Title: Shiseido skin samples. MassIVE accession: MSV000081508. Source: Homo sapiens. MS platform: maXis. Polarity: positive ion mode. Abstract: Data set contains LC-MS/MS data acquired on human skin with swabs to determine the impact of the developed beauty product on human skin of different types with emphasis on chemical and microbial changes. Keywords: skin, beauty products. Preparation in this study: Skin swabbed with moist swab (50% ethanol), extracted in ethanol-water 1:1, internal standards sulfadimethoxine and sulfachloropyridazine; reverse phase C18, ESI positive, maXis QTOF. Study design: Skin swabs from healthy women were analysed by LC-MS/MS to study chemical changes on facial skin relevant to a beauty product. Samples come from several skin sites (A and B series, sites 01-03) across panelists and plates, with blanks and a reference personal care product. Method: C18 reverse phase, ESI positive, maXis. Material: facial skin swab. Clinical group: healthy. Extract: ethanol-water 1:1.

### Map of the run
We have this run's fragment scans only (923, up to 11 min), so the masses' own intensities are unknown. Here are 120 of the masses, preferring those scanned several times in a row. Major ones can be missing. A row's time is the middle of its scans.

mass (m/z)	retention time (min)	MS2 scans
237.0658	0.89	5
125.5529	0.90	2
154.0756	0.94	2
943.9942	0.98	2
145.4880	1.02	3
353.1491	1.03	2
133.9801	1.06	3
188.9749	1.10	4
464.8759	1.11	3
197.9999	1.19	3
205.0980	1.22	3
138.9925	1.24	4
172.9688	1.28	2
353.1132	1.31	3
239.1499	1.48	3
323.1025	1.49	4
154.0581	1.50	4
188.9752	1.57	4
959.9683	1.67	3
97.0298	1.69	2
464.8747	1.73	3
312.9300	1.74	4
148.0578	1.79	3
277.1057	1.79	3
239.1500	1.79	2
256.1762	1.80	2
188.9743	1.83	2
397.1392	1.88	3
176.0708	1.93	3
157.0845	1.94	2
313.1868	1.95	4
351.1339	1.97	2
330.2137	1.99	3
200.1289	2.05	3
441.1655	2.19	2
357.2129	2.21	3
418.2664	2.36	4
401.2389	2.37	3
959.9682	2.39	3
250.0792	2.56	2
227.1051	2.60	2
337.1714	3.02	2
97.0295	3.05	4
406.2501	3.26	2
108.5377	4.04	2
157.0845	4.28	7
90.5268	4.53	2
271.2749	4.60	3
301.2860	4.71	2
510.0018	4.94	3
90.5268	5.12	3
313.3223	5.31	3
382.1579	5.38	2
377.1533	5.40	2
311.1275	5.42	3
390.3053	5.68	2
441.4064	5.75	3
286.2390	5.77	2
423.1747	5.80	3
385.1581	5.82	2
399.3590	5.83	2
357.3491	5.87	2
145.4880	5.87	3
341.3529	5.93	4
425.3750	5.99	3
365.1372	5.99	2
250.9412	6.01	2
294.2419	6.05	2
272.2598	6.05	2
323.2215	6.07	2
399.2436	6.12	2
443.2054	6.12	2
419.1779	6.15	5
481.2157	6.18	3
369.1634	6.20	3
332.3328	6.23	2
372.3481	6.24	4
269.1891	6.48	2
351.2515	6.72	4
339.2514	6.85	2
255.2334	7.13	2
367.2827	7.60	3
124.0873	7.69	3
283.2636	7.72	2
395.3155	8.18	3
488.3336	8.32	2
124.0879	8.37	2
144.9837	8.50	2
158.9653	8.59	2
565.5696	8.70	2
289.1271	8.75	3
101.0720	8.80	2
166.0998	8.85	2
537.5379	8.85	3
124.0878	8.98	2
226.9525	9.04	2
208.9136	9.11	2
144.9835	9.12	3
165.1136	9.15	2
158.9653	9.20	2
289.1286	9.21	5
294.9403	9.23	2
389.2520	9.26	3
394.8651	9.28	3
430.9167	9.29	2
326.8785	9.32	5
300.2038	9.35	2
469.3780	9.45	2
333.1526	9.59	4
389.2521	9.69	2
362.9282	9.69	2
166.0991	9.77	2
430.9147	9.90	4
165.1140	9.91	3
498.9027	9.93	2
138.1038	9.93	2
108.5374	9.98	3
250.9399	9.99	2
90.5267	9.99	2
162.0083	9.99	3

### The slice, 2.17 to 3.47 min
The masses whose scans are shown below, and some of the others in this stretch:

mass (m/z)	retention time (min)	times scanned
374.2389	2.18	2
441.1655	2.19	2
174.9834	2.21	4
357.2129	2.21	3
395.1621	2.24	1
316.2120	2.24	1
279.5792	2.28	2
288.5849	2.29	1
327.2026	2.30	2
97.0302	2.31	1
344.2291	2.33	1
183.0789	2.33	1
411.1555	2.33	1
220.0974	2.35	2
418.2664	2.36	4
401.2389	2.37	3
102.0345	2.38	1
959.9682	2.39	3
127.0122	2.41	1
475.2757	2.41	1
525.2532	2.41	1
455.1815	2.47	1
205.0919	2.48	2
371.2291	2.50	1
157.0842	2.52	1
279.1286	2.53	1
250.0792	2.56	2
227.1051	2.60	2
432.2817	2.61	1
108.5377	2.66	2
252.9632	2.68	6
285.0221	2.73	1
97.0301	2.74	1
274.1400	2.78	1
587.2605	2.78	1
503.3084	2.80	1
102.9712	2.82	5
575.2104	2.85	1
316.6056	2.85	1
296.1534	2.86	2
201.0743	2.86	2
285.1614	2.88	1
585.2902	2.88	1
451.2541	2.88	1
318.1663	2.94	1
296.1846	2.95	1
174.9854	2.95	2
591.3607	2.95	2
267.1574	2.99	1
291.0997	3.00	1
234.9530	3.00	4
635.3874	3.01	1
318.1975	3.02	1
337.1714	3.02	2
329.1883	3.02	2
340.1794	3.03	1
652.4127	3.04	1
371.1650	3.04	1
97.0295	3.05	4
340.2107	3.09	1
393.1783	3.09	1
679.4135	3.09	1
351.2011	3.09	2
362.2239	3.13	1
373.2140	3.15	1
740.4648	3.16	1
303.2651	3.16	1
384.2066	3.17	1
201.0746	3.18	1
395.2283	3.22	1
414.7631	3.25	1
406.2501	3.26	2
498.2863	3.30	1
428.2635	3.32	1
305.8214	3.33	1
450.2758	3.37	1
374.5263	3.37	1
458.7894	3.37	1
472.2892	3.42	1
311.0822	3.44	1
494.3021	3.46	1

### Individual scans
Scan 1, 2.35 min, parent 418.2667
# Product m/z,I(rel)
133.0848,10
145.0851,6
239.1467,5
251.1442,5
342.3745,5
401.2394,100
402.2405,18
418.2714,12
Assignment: Ion C17H40NO10+, likely [M+NH4]+ of C17H36O10; structure open. Class: Glycerolipids.
Peaks: 133.0848: C6H13O3+ | 145.0851: C7H13O3+ | 239.1467: C10H23O6+ (C7H17NO4 lost) | 401.2394: C17H37O10+ (NH3 lost)
Possible structures for C17H36O10 [M+NH4]+ (probability): 0.06 OCCOCCOCCOCCOCC(O)COCCOCCOCCO (in silico) | 0.05 OCCOCCOCCOCCOCCOCC(O)COCCOCCO (in silico) | 0.89 something else

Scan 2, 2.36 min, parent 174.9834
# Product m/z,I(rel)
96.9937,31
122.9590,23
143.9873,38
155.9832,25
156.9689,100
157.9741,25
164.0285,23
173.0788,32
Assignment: Reads as inorganic or metal-containing ion. A better scan would help confirm this.

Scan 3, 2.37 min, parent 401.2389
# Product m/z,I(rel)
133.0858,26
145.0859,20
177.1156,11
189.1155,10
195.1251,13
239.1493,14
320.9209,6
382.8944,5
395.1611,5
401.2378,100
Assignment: Elutes with scan 1, and the two masses fit one molecule, C17H36O10, as [M+NH4]+ there and [M+H]+ here. So this ion is probably C17H37O10+.
Peaks: 133.0858: C6H13O3+ | 145.0859: C7H13O3+ | 195.1251: C8H19O5+ | 239.1493: C10H23O6+ (C7H14O4 lost) | 401.2378: C17H37O10+ precursor
Possible structures for C17H36O10 [M+H]+ (probability): 0.29 OCCOCCOCCOCC(CO)(COCCO)COCCOCCO | 0.15 COC(O)COCCOCCOCCOCCOCCOCCOCCO | 0.07 OCCOCCOCC(COCCO)(COCCO)COCCOCCO | 0.03 COCC(CO)(CO)COCC(CO)(COC)COCC(CO)(CO)CO | 0.46 something else

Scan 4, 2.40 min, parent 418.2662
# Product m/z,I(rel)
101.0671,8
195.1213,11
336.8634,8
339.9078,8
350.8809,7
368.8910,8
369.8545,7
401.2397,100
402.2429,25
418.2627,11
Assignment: Ion C17H40NO10+, likely [M+NH4]+ of C17H36O10; structure open. A better scan would help confirm this.
Peaks: 195.1213: C8H19O5+ | 401.2397: C17H37O10+ (NH3 lost) | 418.2627: C17H40NO10+ precursor

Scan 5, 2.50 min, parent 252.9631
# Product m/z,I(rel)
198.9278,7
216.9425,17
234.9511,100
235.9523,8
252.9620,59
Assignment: Reads as inorganic or metal-containing ion.

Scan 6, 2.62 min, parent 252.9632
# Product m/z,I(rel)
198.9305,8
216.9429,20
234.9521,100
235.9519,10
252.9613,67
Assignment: Reads as inorganic or metal-containing ion.

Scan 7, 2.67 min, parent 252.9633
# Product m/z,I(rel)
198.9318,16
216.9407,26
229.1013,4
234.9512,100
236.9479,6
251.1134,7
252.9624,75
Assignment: Reads as inorganic or metal-containing ion.

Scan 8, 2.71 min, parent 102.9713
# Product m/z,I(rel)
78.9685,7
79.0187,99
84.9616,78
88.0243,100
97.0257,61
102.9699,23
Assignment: Reads as inorganic or metal-containing ion. A better scan would help confirm this.

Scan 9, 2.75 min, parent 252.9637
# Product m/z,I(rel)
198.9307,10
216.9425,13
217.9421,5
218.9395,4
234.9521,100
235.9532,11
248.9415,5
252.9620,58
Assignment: Reads as inorganic or metal-containing ion.

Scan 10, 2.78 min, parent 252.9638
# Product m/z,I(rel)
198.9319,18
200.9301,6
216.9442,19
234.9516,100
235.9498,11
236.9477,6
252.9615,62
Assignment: Reads as inorganic or metal-containing ion.

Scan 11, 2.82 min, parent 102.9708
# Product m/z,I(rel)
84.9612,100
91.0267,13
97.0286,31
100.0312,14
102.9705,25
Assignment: Reads as inorganic or metal-containing ion. A better scan would help confirm this.

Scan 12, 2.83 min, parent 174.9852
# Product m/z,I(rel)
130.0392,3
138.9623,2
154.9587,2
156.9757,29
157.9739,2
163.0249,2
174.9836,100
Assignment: Reads as inorganic or metal-containing ion. A better scan would help confirm this.

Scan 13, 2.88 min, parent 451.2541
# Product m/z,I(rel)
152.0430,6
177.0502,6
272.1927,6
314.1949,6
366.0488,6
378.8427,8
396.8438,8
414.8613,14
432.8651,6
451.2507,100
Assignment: Ion formula probably C19H40NaO10+. This ion alone may not settle the call.

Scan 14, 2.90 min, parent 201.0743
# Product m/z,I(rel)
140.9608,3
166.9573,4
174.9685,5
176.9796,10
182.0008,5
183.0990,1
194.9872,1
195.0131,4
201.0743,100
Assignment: Reads as inorganic or metal-containing ion. A better scan would help confirm this.

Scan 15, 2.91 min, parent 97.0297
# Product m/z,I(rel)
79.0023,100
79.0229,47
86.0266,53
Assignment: Ion formula probably C5H5O2+. A better scan would help confirm this.

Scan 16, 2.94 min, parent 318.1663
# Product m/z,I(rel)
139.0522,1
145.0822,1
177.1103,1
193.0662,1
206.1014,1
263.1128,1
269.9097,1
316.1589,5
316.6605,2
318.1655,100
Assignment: Ion formula probably C16H25NNaO4+. This ion alone may not settle the call.

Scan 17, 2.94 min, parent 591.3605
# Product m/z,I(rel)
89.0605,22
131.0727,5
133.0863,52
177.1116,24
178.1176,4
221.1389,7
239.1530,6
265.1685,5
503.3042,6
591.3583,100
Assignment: [M+H]+ of C26H54O14, probably HO-PEG13-OH, OCCOCCOCCOCCOCCOCCOCCOCCOCCOCCOCCOCCOCCO. Class: Organooxygen compounds.
Peaks: 89.0605: C4H9O2+ | 133.0863: C6H13O3+ | 177.1116: C8H17O4+ | 221.1389: C10H21O5+ | 503.3042: C22H47O12+ (C4H8O2 lost) | 591.3583: C26H55O14+ precursor
Possible structures for C26H54O14 [M+H]+ (probability): 0.88 HO-PEG13-OH, OCCOCCOCCOCCOCCOCCOCCOCCOCCOCCOCCOCCOCCO | 0.12 something else

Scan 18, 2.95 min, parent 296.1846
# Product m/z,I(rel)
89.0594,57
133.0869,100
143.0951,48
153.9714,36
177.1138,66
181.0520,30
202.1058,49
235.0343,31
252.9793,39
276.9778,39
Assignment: Ion formula probably C16H26NO4+. A better scan would help confirm this. Much of the strong signal is not assigned to this ion.

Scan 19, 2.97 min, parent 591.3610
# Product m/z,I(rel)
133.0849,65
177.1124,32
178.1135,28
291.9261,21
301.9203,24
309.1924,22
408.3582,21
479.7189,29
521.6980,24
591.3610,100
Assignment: [M+H]+ of C26H54O14; a weak lead is HO-PEG13-OH, OCCOCCOCCOCCOCCOCCOCCOCCOCCOCCOCCOCCOCCO or something close to it. Much of the strong signal is not assigned to this ion.

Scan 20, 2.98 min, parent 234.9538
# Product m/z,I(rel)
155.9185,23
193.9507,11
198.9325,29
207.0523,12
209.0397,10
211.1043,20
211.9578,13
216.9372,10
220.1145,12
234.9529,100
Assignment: Neutral losses: 2 H2O to 198.9325.

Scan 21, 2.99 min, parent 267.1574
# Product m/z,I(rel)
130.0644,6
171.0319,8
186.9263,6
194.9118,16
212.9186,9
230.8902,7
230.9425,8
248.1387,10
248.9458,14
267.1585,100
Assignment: Ion formula probably C13H24NaO4+. A better scan would help confirm this.

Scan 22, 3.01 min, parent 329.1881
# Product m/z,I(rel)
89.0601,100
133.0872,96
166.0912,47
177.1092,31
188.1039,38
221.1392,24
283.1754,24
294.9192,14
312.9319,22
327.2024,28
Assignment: Ion formula probably C19H25N2O3+. A better scan would help confirm this.

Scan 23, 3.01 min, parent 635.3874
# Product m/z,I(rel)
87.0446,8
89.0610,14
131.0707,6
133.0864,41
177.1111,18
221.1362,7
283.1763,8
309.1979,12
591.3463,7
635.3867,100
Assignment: [M+H]+ of C28H58O15, probably HO-PEG14-OH, OCCOCCOCCOCCOCCOCCOCCOCCOCCOCCOCCOCCOCCOCCO. Class: Organooxygen compounds.
Peaks: 87.0446: C4H7O2+ | 89.0610: C4H9O2+ | 131.0707: C6H11O3+ | 133.0864: C6H13O3+ | 177.1111: C8H17O4+ | 221.1362: C10H21O5+ | 283.1763: C12H27O7+ | 635.3867: C28H59O15+ precursor
Possible structures for C28H58O15 [M+H]+ (probability): 0.83 HO-PEG14-OH, OCCOCCOCCOCCOCCOCCOCCOCCOCCOCCOCCOCCOCCOCCO | 0.17 something else

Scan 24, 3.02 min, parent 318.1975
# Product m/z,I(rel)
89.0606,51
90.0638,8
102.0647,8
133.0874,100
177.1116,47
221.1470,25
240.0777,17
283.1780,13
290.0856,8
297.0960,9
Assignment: Small ions: 102.0647 C3H8N3O+, 89.0606 C4H9O2+. Often a marker: 89.0606 (polyethylene glycol unit); isomers are possible.

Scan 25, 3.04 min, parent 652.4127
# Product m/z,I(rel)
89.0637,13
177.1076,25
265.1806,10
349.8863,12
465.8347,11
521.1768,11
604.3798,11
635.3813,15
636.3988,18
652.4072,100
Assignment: Comes out with scan 23, and the two masses fit one molecule, C28H58O15, as [M+H]+ there and [M+NH4]+ here. So this ion is probably C28H62NO15+.

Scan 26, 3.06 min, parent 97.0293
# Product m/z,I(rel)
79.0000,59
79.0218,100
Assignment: Ion formula probably C5H5O2+. A better scan would help confirm this.

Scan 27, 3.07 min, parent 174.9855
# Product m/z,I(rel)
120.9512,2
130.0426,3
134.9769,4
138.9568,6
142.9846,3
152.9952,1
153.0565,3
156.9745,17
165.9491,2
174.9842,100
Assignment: Reads as inorganic or metal-containing ion. A better scan would help confirm this.

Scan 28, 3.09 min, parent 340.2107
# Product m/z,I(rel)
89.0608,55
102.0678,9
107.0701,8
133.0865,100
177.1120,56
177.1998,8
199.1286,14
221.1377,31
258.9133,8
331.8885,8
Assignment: Small ions: 107.0701 C4H11O3+, 89.0608 C4H9O2+. Often a marker: 89.0608 (polyethylene glycol unit); isomers are possible. Ranked ion formulas (unconfirmed): C18H30NO5+ 0.30.

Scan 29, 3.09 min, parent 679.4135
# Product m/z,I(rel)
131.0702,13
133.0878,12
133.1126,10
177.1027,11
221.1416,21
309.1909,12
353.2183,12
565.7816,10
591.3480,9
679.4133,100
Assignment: Ion formula probably C30H63O16+. A better scan would help confirm this.

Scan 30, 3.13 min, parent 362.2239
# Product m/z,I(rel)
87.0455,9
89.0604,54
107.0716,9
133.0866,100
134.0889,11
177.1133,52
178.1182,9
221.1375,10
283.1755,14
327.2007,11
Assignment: Small ions: 89.0604 C4H9O2+, 87.0455 C4H7O2+. Often a marker: 89.0604 (polyethylene glycol unit); isomers are possible.

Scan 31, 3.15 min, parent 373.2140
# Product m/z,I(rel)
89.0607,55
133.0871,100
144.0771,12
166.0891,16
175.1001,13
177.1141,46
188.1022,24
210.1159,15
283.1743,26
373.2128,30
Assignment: Likely magnesium adduct ion: MgC11H33N4O8+.

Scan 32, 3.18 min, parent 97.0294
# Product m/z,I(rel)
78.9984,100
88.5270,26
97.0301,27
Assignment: Ion formula probably C5H5O2+. Possibly formed in the source.

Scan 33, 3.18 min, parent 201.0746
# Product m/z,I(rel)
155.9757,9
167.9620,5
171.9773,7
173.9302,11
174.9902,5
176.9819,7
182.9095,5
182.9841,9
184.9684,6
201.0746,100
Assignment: Reads as inorganic or metal-containing ion. A better scan would help confirm this.

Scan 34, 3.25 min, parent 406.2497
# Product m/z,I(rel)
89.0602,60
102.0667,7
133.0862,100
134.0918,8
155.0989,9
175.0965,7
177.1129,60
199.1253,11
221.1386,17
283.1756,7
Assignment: Small ions: 89.0602 C4H9O2+. Often a marker: 89.0602 (polyethylene glycol unit); isomers are possible.

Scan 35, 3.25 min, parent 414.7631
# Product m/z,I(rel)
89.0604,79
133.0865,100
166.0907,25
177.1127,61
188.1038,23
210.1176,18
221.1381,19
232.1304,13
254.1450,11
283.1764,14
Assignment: Small ions: 89.0604 C4H9O2+. Often a marker: 89.0604 (polyethylene glycol unit); isomers are possible.

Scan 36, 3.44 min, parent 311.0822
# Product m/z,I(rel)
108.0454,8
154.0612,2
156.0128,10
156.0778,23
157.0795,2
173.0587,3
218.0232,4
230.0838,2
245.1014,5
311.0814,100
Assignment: [M+H]+ of C12H14N4O4S, probably Sulfadimethoxine, COc1cc(NS(=O)(=O)c2ccc(N)cc2)nc(OC)n1. Class: Benzene and substituted derivatives.
Peaks: 108.0454: C6H6NO+ | 154.0612: C6H8N3O2+ (C6H7NO2S lost) | 156.0128: C6H6NO2S+ (C6H9N3O2 lost) | 156.0778: C6H10N3O2+ (C6H5NO2S lost) | 218.0232: C6H8N3O4S+ (C6H7N lost) | 245.1014: C12H13N4O2+ (H2O2S lost) | 311.0814: C12H15N4O4S+ precursor
Possible structures for C12H14N4O4S [M+H]+ (probability): 0.76 Sulfadimethoxine, COc1cc(NS(=O)(=O)c2ccc(N)cc2)nc(OC)n1 | 0.09 sulphamoprine, COc1cc(OC)nc(NS(=O)(=O)c2ccc(N)cc2)n1 | 0.05 Sulfadoxine, COc1ncnc(NS(=O)(=O)c2ccc(N)cc2)c1OC | 0.10 something else

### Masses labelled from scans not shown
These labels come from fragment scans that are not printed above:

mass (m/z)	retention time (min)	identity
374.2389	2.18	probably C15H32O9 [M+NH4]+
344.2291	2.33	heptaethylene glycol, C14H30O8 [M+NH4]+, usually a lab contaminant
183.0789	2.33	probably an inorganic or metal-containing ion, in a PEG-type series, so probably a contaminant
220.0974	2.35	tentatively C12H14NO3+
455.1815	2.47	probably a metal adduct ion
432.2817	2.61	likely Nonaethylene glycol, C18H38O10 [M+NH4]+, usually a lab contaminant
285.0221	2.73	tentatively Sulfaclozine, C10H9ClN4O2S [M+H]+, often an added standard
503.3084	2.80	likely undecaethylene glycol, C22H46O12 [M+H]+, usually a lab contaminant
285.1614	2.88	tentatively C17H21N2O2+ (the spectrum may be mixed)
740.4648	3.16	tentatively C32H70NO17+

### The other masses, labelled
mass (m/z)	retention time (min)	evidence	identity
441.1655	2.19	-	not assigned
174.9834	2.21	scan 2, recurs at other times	probably an inorganic or metal-containing ion (perhaps background, or a peak's tail)
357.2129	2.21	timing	probably [M+H]+ of the molecule that gives 374.2389 (C15H32O9)
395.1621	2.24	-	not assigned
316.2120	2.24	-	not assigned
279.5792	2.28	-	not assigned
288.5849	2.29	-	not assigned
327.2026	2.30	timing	probably [M+H]+ of the molecule that gives 344.2291 (heptaethylene glycol), usually a lab contaminant
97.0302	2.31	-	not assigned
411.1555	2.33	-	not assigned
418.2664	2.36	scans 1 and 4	probably C17H36O10 [M+NH4]+
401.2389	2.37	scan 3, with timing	probably [M+H]+ of the molecule that gives 418.2664 (C17H36O10)
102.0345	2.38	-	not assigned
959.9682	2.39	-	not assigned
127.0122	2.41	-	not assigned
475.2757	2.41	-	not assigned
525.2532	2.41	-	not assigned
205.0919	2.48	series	probably an ethoxylated polymer, in a series 44.026 Da apart in neutral mass
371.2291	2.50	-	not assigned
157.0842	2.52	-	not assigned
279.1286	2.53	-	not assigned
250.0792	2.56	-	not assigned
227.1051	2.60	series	probably an ethoxylated polymer, in a series 44.026 Da apart in neutral mass
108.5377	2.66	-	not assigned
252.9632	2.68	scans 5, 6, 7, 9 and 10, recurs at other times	probably an inorganic or metal-containing ion (perhaps background, or a peak's tail)
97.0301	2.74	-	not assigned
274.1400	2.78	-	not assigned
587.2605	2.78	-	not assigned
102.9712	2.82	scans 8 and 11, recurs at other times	probably an inorganic or metal-containing ion (perhaps background, or a peak's tail)
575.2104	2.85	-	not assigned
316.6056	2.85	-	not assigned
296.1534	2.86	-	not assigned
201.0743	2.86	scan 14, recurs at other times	probably an inorganic or metal-containing ion (perhaps background, or a peak's tail)
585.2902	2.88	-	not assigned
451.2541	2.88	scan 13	tentatively C19H40NaO10+
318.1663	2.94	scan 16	tentatively C16H25NNaO4+
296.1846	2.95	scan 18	tentatively C16H26NO4+ (the spectrum may be mixed)
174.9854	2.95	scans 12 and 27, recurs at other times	probably an inorganic or metal-containing ion (perhaps background, or a peak's tail)
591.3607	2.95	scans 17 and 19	likely HO-PEG13-OH, C26H54O14 [M+H]+, usually a lab contaminant
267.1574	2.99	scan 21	tentatively C13H24NaO4+
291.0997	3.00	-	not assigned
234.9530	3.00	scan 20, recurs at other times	not assigned (perhaps background, or a peak's tail)
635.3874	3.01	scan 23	likely HO-PEG14-OH, C28H58O15 [M+H]+, usually a lab contaminant
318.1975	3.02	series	probably an ethoxylated polymer, in a series 44.026 Da apart in neutral mass
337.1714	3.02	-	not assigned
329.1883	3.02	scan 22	tentatively C19H25N2O3+
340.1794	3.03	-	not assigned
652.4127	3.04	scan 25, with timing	probably [M+NH4]+ of the molecule that gives 635.3874 (likely HO-PEG14-OH), usually a lab contaminant
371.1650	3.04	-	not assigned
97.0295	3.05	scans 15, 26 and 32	tentatively C5H5O2+
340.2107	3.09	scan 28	not assigned
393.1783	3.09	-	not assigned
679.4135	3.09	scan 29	tentatively C30H63O16+
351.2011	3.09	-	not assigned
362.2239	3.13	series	probably an ethoxylated polymer, in a series 44.026 Da apart in neutral mass
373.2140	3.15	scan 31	probably a magnesium adduct ion
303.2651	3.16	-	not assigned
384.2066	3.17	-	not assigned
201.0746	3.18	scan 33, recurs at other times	probably an inorganic or metal-containing ion (perhaps background, or a peak's tail)
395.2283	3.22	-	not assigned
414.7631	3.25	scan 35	not assigned
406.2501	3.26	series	probably an ethoxylated polymer, in a series 44.026 Da apart in neutral mass
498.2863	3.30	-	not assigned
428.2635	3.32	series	probably an ethoxylated polymer, in a series 44.026 Da apart in neutral mass
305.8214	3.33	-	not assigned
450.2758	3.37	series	probably an ethoxylated polymer, in a series 44.026 Da apart in neutral mass
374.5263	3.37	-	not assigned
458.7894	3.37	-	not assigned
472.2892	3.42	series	probably an ethoxylated polymer, in a series 44.026 Da apart in neutral mass
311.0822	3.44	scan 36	likely Sulfadimethoxine, C12H14N4O4S [M+H]+, often an added standard
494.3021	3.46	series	probably an ethoxylated polymer, in a series 44.026 Da apart in neutral mass

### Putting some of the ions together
- At 2.18 min, 2 masses probably come from one molecule, C15H32O9: 374.2389 [M+NH4]+ and 357.2129 [M+H]+.
- At 2.33 min, 2 masses probably come from one molecule, heptaethylene glycol (C14H30O8), usually a lab contaminant: 344.2291 [M+NH4]+ and 327.2026 [M+H]+.
- At 2.36 min, 2 masses probably come from one molecule, C17H36O10: 418.2664 [M+NH4]+ and 401.2389 [M+H]+.
- At 3.01 min, 2 masses probably come from one molecule, likely HO-PEG14-OH (C28H58O15), usually a lab contaminant: 635.3874 [M+H]+ and 652.4127 [M+NH4]+.